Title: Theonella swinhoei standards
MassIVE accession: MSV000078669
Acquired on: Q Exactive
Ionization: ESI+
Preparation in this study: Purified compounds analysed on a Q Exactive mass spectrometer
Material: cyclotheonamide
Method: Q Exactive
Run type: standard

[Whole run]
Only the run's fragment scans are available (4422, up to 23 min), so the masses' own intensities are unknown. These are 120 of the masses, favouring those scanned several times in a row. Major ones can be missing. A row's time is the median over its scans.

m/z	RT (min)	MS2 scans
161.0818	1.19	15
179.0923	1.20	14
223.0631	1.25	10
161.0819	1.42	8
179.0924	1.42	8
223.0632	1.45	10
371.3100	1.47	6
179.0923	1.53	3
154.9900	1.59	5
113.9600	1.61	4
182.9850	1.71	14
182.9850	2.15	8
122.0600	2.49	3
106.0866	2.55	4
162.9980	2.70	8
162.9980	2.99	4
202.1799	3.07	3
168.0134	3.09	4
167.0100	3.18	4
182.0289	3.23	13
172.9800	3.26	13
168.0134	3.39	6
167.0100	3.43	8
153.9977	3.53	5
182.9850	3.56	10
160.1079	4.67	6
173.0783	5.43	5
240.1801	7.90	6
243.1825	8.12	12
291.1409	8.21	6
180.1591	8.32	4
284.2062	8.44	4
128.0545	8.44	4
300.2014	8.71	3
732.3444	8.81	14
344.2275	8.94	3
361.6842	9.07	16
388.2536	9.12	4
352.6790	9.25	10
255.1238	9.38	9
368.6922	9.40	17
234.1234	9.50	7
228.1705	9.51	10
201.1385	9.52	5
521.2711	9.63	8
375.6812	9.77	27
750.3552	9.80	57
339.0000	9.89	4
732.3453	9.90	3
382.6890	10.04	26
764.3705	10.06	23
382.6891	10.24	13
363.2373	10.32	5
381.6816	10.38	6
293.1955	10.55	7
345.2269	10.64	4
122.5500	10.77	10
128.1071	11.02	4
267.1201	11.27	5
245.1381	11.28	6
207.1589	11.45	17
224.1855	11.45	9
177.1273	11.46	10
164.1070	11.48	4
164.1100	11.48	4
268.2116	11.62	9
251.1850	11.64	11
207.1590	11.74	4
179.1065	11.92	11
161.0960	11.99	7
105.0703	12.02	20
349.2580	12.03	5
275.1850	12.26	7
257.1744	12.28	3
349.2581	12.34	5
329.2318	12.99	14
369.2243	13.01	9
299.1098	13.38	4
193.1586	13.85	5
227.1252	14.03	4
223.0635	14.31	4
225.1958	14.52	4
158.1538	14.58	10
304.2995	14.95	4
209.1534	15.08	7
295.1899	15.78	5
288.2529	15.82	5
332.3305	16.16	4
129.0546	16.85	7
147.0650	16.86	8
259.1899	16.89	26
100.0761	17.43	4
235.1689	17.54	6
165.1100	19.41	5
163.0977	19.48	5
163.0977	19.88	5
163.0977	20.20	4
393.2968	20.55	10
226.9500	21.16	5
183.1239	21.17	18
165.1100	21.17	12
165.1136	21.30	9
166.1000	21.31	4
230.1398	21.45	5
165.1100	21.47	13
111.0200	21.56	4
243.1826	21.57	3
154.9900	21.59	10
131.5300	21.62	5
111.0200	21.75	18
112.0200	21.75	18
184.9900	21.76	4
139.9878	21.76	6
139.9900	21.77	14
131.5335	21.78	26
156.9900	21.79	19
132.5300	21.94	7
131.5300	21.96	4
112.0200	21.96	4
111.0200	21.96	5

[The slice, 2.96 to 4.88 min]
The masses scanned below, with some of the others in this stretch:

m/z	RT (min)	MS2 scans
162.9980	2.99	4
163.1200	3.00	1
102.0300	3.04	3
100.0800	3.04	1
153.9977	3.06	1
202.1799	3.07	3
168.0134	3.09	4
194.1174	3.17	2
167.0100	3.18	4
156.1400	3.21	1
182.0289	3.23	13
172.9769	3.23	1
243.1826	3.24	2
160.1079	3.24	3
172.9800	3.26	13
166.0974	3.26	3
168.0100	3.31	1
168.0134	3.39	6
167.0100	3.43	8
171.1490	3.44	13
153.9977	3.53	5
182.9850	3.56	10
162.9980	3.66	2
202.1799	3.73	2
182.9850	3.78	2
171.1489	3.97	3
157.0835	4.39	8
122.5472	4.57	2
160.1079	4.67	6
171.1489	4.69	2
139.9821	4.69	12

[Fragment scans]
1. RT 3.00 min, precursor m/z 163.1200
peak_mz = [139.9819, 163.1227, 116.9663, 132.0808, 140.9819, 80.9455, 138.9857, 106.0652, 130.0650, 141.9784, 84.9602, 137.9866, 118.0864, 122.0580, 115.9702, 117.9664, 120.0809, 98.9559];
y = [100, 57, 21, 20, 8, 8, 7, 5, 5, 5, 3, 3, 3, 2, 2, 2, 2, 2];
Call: Reads as inorganic or metal-containing ion.

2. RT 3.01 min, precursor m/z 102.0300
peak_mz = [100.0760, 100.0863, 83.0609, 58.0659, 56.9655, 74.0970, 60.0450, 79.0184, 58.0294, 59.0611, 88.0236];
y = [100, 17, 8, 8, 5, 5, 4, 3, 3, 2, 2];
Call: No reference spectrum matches. Formula: undetermined.

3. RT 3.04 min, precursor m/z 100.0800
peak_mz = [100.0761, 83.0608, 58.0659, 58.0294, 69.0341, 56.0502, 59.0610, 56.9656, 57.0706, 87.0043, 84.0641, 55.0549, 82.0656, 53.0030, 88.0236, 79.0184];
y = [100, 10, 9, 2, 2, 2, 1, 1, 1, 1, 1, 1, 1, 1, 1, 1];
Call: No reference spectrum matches. Formula: undetermined.

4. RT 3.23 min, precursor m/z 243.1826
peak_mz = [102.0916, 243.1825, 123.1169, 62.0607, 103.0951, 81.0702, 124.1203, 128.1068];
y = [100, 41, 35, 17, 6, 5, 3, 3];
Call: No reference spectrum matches. Formula: undetermined. By mass alone: 123.1169 C9H15+, 102.0916 C5H12NO+, 81.0702 C6H9+, 62.0607 C2H8NO+.

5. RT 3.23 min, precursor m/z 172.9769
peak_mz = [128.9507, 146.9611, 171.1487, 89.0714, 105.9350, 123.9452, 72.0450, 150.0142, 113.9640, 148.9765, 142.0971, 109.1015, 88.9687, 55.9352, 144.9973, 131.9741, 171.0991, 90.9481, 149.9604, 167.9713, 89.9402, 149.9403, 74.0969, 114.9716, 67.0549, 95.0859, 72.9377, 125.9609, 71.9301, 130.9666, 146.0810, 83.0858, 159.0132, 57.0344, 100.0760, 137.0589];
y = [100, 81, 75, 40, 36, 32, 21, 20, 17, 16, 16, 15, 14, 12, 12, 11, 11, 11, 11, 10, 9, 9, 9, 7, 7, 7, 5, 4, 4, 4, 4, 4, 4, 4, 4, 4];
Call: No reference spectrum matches. Formula: undetermined.

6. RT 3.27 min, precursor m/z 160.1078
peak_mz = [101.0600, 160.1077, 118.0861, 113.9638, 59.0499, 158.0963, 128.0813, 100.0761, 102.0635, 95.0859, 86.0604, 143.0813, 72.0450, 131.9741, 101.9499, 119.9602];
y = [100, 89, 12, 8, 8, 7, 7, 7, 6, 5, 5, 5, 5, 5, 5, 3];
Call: Likely formula C6H13N3O2 ([M+H]+, ion C6H14N3O2+). Likely class: Carboxylic acids and derivatives.
Structure candidates for C6H13N3O2 [M+H]+, most likely first: Guanidinobutyric acid methyl ester, COC(=O)CCCNC(=N)N, p=0.36; delta-guanidinovaleric acid, N=C(N)NCCCCC(=O)O, p=0.07; none of these, p=0.57
Fragment ions: 160.1077: C6H14N3O2+ (precursor); 143.0813: C6H11N2O2+ (loss of NH3); 128.0813: C5H10N3O+ (loss of CH4O); 118.0861: C5H12NO2+ (loss of CH2N2); 101.0600: C5H9O2+ (loss of CH5N3); 100.0761: C5H10NO+ (loss of CH4N2O); 86.0604: C4H8NO+ (loss of C2H6N2O); 72.0450: C3H6NO+ (loss of C3H8N2O); 59.0499: C3H7O+ (loss of C3H7N3O)

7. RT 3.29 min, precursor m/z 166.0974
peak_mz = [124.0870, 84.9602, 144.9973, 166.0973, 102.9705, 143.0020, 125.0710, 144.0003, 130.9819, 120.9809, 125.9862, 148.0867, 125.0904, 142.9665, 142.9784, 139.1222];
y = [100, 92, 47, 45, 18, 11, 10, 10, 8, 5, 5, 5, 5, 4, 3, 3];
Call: Ion formula probably C8H12N3O+. A better scan would help confirm this. Some main peaks are unassigned, so the spectrum may be mixed.

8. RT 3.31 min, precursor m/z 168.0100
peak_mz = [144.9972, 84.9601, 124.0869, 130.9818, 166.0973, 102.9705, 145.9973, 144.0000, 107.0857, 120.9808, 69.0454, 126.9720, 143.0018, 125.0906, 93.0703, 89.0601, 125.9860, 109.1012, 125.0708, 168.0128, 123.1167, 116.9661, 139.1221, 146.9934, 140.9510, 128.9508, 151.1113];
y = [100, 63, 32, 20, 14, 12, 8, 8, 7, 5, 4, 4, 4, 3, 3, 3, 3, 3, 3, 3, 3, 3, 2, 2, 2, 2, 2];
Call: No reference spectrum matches. Formula: undetermined.

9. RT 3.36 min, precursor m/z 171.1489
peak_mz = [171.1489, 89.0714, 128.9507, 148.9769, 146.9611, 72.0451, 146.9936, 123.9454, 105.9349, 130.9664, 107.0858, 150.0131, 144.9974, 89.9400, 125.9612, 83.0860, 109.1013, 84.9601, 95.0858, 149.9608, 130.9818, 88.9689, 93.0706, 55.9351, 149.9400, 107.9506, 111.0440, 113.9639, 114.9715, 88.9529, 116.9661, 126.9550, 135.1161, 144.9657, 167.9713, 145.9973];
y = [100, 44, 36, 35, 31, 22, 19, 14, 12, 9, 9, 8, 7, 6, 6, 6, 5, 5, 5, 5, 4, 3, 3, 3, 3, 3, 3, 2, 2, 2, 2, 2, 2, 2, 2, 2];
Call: Likely formula C9H18N2O ([M+H]+, ion C9H19N2O+).

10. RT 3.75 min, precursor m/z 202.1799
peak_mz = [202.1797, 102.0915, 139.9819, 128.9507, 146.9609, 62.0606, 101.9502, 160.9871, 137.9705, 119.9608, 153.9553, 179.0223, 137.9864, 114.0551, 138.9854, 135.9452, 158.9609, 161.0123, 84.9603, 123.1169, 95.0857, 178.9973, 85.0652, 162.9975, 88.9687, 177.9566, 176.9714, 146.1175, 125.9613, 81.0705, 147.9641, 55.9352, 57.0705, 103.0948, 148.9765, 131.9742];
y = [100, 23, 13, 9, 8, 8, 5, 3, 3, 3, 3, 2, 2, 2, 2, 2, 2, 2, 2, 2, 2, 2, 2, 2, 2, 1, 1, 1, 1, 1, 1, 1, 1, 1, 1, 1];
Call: Ion formula probably C11H24NO2+.

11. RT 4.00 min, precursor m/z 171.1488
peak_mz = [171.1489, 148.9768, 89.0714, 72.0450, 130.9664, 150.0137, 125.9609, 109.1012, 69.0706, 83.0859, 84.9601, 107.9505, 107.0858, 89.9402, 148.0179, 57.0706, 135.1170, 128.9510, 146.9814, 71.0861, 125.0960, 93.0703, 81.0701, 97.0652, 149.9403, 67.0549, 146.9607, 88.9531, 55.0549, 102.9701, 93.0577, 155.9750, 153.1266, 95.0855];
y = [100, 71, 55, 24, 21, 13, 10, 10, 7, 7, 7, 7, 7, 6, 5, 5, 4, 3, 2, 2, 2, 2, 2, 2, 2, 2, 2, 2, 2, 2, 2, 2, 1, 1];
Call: Ion formula probably C9H19N2O+.

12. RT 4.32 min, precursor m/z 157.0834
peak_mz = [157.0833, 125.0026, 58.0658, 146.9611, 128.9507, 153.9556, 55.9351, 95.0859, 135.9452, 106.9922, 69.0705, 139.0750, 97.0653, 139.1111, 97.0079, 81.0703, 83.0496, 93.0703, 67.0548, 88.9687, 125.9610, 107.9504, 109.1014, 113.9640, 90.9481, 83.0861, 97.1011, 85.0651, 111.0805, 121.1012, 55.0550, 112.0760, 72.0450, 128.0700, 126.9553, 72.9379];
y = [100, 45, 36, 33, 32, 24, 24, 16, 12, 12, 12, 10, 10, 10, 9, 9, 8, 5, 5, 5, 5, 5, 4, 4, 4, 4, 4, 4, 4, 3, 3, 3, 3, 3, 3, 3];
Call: Ion formula probably C6H14NaO3+. This spectrum alone may not be enough to confirm it. Some main peaks are unassigned, so the spectrum may be mixed.

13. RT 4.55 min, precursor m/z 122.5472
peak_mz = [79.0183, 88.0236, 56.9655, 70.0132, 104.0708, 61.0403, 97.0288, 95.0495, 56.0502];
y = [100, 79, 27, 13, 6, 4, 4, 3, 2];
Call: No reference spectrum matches. Formula: undetermined.

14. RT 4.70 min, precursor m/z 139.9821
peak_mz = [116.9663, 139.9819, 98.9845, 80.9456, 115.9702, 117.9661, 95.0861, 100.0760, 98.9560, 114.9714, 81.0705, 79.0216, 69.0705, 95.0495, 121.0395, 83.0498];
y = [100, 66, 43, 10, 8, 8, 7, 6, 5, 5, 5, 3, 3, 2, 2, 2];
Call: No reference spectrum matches. Formula: undetermined.

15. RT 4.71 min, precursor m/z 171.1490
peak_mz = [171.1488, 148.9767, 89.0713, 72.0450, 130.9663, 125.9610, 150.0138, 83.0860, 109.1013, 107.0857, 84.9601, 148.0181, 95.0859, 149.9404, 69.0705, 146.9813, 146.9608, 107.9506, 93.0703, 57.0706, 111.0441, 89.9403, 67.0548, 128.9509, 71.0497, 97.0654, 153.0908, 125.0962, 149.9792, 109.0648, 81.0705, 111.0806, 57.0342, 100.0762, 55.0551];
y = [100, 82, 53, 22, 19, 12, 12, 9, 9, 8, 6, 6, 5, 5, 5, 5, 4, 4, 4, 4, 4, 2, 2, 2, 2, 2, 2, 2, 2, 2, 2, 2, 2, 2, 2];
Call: Composition C9H19N2O+; not identified further.

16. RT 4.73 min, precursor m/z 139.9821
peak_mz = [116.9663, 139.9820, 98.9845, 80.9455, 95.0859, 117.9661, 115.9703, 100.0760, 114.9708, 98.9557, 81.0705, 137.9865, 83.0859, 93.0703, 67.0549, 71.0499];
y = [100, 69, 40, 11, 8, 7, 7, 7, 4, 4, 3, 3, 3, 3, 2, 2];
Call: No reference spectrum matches. Formula: undetermined.

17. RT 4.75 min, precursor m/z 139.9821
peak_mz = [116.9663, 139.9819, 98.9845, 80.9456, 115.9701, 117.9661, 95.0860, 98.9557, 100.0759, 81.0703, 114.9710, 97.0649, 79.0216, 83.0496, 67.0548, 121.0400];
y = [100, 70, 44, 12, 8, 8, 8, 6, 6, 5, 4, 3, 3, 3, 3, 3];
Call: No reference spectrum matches. Formula: undetermined.

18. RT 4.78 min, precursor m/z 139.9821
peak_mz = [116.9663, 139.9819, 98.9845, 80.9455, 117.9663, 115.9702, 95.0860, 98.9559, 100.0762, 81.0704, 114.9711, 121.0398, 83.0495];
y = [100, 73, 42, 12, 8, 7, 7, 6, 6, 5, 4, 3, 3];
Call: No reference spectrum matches. Formula: undetermined.

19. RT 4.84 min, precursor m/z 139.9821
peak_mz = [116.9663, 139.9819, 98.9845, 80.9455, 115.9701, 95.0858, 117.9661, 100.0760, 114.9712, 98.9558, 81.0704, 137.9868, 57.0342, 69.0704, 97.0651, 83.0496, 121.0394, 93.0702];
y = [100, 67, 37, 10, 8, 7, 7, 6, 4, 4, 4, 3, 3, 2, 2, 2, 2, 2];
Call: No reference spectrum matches. Formula: undetermined.

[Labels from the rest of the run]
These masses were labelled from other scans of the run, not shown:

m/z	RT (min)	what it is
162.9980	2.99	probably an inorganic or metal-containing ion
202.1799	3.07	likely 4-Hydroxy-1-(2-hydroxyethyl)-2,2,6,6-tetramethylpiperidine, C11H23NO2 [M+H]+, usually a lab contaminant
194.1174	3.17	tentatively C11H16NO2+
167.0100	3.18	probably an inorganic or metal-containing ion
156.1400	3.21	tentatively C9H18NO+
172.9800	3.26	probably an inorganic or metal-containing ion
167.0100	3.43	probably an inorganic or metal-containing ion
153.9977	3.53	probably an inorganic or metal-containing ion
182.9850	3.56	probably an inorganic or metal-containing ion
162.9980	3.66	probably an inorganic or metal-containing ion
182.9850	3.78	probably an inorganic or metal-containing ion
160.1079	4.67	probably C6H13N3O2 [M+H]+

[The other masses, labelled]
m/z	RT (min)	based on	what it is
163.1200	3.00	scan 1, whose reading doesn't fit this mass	unknown
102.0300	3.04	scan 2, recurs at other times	unknown (perhaps background, or a peak's tail)
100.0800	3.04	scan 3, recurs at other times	unknown (perhaps background, or a peak's tail)
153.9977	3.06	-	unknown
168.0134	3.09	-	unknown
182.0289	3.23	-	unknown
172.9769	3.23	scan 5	unknown
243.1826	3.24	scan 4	unknown
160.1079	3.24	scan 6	probably C6H13N3O2 [M+H]+
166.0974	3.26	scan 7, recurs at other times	tentatively C8H12N3O+ (the spectrum may be mixed) (perhaps background, or a peak's tail)
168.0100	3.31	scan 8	unknown
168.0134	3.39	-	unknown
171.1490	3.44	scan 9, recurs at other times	probably C9H18N2O [M+H]+ (perhaps background, or a peak's tail)
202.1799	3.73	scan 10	tentatively C11H24NO2+
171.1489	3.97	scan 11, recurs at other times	tentatively C9H19N2O+ (perhaps background, or a peak's tail)
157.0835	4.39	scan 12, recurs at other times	tentatively C6H14NaO3+ (the spectrum may be mixed) (perhaps background, or a peak's tail)
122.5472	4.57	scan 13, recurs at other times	unknown (perhaps background, or a peak's tail)
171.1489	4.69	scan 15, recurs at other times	probably C9H19N2O+ (perhaps background, or a peak's tail)
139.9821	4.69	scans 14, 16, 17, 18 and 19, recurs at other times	unknown (perhaps background, or a peak's tail)